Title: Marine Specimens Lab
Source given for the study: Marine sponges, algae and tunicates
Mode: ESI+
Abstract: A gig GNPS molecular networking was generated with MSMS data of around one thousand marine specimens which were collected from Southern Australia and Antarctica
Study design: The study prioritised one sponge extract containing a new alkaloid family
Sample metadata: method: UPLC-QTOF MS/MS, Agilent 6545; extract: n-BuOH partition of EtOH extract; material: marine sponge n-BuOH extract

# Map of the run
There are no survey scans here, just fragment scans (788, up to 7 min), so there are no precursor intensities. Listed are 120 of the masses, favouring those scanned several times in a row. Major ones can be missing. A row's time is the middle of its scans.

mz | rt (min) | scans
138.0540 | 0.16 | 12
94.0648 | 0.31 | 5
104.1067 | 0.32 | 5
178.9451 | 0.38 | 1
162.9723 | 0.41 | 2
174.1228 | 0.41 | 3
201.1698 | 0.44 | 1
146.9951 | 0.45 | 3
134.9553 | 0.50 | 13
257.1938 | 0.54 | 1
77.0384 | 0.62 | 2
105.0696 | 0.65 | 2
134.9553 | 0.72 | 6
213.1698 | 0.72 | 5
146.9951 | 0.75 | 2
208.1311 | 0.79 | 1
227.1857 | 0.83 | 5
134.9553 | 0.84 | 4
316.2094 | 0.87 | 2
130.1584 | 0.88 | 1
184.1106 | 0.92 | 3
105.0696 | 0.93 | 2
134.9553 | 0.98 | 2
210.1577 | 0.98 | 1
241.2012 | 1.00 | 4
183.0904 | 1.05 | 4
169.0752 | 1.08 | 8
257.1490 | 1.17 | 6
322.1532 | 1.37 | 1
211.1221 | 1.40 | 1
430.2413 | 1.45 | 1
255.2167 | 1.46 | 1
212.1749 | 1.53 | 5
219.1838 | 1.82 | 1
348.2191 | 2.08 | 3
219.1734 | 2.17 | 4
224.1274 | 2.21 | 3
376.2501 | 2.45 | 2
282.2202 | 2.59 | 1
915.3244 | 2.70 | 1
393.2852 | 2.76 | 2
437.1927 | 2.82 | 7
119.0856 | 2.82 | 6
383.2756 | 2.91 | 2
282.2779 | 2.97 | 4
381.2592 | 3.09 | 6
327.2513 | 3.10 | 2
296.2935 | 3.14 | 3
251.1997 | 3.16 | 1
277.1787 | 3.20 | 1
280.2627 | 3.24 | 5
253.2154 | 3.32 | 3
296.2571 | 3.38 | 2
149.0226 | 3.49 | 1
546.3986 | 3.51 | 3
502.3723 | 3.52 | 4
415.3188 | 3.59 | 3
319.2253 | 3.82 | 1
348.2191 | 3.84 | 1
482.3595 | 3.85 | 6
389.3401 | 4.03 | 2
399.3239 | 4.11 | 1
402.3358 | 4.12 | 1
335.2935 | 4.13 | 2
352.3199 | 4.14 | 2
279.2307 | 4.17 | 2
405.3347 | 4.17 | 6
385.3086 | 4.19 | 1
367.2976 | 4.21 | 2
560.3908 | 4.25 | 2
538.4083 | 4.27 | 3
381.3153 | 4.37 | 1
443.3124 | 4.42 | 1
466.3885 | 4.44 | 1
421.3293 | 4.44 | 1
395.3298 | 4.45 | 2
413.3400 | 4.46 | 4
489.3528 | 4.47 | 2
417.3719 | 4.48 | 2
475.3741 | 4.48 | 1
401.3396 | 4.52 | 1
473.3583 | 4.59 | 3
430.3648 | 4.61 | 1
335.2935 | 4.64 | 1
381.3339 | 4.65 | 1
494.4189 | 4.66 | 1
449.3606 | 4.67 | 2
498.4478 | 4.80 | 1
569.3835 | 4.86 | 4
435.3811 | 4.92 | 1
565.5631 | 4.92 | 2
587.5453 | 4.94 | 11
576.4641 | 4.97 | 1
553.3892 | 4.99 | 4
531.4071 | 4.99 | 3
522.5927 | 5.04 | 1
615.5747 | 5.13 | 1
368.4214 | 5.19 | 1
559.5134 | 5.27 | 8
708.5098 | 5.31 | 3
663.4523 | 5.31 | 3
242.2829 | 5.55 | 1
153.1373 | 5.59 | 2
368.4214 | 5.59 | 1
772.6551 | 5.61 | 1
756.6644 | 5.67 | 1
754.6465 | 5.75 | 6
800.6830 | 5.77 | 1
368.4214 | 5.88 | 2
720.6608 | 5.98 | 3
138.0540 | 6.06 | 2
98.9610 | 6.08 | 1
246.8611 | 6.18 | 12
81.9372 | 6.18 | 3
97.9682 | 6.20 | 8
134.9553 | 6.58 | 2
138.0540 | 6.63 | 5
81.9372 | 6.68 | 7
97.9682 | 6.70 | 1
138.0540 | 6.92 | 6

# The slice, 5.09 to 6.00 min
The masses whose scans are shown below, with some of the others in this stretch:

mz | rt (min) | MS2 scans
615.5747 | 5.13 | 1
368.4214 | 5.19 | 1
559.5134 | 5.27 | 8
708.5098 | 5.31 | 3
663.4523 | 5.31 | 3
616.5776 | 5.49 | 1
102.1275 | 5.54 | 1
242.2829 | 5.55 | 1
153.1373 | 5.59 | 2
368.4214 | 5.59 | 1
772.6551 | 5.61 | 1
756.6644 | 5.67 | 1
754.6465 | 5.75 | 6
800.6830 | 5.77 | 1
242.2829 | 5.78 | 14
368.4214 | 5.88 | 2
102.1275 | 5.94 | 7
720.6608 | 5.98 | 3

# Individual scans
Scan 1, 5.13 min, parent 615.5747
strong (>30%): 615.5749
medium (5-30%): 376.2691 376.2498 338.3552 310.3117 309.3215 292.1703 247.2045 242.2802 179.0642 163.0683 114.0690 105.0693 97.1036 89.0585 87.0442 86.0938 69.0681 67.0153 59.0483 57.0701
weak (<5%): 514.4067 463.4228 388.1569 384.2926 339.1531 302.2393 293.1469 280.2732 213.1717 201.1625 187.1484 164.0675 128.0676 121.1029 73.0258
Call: Fragments with one fitting formula: 89.0585 C4H9O2+, 87.0442 C4H7O2+, 59.0483 C3H7O+, 57.0701 C4H9+. Commonly read as 89.0585 (polyethylene glycol unit), though other structures fit.

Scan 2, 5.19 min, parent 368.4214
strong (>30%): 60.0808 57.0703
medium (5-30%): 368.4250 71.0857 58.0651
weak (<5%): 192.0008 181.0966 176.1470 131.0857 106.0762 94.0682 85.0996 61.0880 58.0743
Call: Likely docosyl(trimethyl)azanium, CCCCCCCCCCCCCCCCCCCCCC[N+](C)(C)C or a close isomer (C25H54N, [M]+). Class: Organonitrogen compounds.
Assigned peaks:
- 57.0703: C4H9+
- 58.0651: C3H8N+
- 60.0808: C3H10N+
- 71.0857: C5H11+
- 85.0996: C6H13+
- 368.4250: precursor

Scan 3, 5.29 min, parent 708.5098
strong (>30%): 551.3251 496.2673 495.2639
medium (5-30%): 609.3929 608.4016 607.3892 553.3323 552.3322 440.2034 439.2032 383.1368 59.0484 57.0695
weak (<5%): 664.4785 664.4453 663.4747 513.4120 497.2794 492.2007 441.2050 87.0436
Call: Fragments with one fitting formula: 59.0484 C3H7O+, 57.0695 C4H9+.

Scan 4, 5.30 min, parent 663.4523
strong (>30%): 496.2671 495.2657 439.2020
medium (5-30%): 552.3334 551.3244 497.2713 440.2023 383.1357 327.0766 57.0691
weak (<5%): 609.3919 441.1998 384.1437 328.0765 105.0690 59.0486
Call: [M+H]+ of C42H63O4P, probably Tris(2,4-di-tert-butylphenyl)phosphate, CC(C)(C)c1ccc(OP(=O)(Oc2ccc(C(C)(C)C)cc2C(C)(C)C)Oc2ccc(C(C)(C)C)cc2C(C)(C)C)c(C(C)(C)C)c1.
Assigned peaks:
- 57.0691: C4H9+
- 327.0766: C18H16O4P+
- 439.2020: C26H32O4P+
- 495.2657: C30H40O4P+
- 551.3244: C34H48O4P+
Possible structures for C42H63O4P [M+H]+ (probability):
- Tris(2,4-di-tert-butylphenyl)phosphate, CC(C)(C)c1ccc(OP(=O)(Oc2ccc(C(C)(C)C)cc2C(C)(C)C)Oc2ccc(C(C)(C)C)cc2C(C)(C)C)c(C(C)(C)C)c1: 81%
- none of these: 19%

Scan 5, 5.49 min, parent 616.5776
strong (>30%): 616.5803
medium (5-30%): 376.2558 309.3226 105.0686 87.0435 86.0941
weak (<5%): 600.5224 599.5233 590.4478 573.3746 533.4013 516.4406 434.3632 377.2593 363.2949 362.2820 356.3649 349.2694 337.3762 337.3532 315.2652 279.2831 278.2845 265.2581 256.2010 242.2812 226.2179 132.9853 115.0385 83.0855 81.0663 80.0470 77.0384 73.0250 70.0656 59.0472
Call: Fragments with one fitting formula: 87.0435 C4H7O2+, 83.0855 C6H11+, 77.0384 C6H5+, 70.0656 C4H8N+. Commonly read as 70.0656 (proline immonium), though other structures fit.

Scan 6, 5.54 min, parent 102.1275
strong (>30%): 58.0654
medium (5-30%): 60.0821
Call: Ion C6H16N+, likely [M+H]+ of C6H15N; structure open. This scan alone may not settle the call.
Assigned peaks:
- 58.0654: C3H8N+ (loss of C3H8)
- 60.0821: C3H10N+ (loss of C3H6)
Possible structures for C6H15N [M+H]+ (probability):
- Triethylamine, CCN(CC)CC: 31%
- 4-methylpentan-1-amine, CC(C)CCCN: 13%
- 1,3-Dimethylbutylamine, CC(C)CC(C)N: 9%
- none of these: 47%

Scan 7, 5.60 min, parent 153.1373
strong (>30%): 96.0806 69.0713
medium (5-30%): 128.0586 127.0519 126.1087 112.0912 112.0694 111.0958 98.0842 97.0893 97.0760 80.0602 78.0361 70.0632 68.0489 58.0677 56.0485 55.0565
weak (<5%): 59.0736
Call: Composition C9H17N2+; not identified further.

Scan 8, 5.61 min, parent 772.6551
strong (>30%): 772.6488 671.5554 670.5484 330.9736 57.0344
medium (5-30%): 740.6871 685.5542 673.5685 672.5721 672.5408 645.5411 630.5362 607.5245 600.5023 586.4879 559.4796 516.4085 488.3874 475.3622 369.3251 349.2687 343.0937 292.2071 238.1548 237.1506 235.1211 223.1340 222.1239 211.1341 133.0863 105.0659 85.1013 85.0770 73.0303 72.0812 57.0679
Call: Fragments with one fitting formula: 85.1013 C6H13+, 85.0770 C4H9N2+, 72.0812 C4H10N+, 57.0344 C3H5O+.

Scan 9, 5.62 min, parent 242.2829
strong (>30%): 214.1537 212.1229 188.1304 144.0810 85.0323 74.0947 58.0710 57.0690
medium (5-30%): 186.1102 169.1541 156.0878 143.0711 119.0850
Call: Composition C16H36N+; not identified further. Some main peaks are unassigned, so the spectrum may be mixed.

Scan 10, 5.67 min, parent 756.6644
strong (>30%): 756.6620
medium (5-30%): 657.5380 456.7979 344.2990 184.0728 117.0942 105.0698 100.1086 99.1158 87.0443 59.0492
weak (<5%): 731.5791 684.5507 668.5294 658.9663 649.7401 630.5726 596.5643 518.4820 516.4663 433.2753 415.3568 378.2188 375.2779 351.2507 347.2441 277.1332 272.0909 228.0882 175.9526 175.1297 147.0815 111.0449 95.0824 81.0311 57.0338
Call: Fragments with one fitting formula: 111.0449 C6H7O2+, 105.0698 C8H9+, 99.1158 C7H15+, 87.0443 C4H7O2+, 59.0492 C3H7O+, 57.0338 C3H5O+.

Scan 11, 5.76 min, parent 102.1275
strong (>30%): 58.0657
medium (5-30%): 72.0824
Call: [M+H]+ of C6H15N, probably Triethylamine, CCN(CC)CC. Class: Organonitrogen compounds.
Assigned peaks:
- 58.0657: C3H8N+ (loss of C3H8)
Possible structures for C6H15N [M+H]+ (probability):
- Triethylamine, CCN(CC)CC: 80%
- none of these: 20%

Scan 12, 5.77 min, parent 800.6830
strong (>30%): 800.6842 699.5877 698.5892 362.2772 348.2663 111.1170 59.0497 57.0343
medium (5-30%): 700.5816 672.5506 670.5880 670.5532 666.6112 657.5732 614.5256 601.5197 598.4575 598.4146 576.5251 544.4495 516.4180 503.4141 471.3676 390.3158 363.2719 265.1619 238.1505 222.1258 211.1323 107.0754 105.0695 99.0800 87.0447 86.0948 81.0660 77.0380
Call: Fragments with one fitting formula: 111.1170 C8H15+, 87.0447 C4H7O2+, 59.0497 C3H7O+, 57.0343 C3H5O+.

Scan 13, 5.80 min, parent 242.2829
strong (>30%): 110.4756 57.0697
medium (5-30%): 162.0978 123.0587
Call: Composition C16H36N+; not identified further. Class: Organonitrogen compounds.
Assigned peaks:
- 57.0697: C4H9+

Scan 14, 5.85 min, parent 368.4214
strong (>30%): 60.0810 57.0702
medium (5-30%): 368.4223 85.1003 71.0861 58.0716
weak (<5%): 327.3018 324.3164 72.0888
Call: Likely docosyl(trimethyl)azanium, CCCCCCCCCCCCCCCCCCCCCC[N+](C)(C)C or a close isomer (C25H54N, [M]+).
Assigned peaks:
- 57.0702: C4H9+
- 60.0810: C3H10N+
- 71.0861: C5H11+
- 85.1003: C6H13+
- 368.4223: precursor

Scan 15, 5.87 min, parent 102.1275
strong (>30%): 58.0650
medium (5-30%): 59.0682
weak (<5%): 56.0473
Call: Ion C6H16N+, likely [M+H]+ of C6H15N; structure open. Class: Organonitrogen compounds.
Assigned peaks:
- 58.0650: C3H8N+ (loss of C3H8)
Possible structures for C6H15N [M+H]+ (probability):
- Triethylamine, CCN(CC)CC: 38%
- 1,3-Dimethylbutylamine, CC(C)CC(C)N: 9%
- 4-methylpentan-1-amine, CC(C)CCCN: 7%
- N,N-dimethylbutylamine, CCCCN(C)C: 7%
- hexylamine, CCCCCCN: 4%
- none of these: 35%

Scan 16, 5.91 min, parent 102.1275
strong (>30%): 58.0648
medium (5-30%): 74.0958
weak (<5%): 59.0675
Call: [M+H]+ of C6H15N, probably Triethylamine, CCN(CC)CC.
Assigned peaks:
- 58.0648: C3H8N+ (loss of C3H8)
- 74.0958: C4H12N+ (loss of C2H4)
Possible structures for C6H15N [M+H]+ (probability):
- Triethylamine, CCN(CC)CC: 75%
- none of these: 25%

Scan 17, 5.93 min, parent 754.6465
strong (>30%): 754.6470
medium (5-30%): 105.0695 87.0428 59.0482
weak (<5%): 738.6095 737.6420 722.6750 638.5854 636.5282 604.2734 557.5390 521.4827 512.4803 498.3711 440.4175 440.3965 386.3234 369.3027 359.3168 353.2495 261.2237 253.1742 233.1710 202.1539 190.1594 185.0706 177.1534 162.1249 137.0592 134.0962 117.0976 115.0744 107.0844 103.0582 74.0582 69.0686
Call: Fragments with one fitting formula: 134.0962 C9H12N+, 87.0428 C4H7O2+, 69.0686 C5H9+, 59.0482 C3H7O+.

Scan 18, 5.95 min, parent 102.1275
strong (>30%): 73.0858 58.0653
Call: Ion C6H16N+, likely [M+H]+ of C6H15N; structure open. This scan alone may not settle the call.
Assigned peaks:
- 58.0653: C3H8N+ (loss of C3H8)
Possible structures for C6H15N [M+H]+ (probability):
- Triethylamine, CCN(CC)CC: 35%
- 1,3-Dimethylbutylamine, CC(C)CC(C)N: 11%
- hexylamine, CCCCCCN: 10%
- 4-methylpentan-1-amine, CC(C)CCCN: 4%
- none of these: 40%

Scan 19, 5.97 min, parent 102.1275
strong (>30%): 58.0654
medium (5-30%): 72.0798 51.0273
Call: Ion C6H16N+, likely [M+H]+ of C6H15N; structure open. Class: Organonitrogen compounds.
Assigned peaks:
- 58.0654: C3H8N+ (loss of C3H8)
- 72.0798: C4H10N+ (loss of C2H6)
Possible structures for C6H15N [M+H]+ (probability):
- Triethylamine, CCN(CC)CC: 38%
- 1,3-Dimethylbutylamine, CC(C)CC(C)N: 12%
- hexylamine, CCCCCCN: 11%
- 4-methylpentan-1-amine, CC(C)CCCN: 4%
- none of these: 35%

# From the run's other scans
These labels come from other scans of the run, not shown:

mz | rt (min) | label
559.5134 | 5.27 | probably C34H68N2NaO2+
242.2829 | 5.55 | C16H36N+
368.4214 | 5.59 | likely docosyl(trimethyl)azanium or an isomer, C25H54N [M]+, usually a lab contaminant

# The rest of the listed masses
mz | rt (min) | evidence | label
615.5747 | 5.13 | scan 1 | unassigned
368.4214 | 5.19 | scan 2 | likely docosyl(trimethyl)azanium or an isomer, C25H54N [M]+, usually a lab contaminant
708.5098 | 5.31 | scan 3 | unassigned
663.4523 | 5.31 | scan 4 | likely Tris(2,4-di-tert-butylphenyl)phosphate, C42H63O4P [M+H]+, usually a lab contaminant
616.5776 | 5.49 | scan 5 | unassigned
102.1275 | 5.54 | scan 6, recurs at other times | probably C6H15N [M+H]+ (perhaps background, or a peak's tail)
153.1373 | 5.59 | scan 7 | probably C9H17N2+
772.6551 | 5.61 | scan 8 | unassigned
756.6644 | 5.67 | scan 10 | unassigned
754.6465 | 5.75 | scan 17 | unassigned
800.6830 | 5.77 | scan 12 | unassigned
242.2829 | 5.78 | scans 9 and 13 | probably C16H36N+ (the spectrum may be mixed)
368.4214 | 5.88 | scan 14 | likely docosyl(trimethyl)azanium or an isomer, C25H54N [M]+, usually a lab contaminant
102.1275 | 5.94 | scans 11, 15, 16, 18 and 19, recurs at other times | likely Triethylamine, C6H15N [M+H]+, usually a lab contaminant (perhaps background, or a peak's tail)
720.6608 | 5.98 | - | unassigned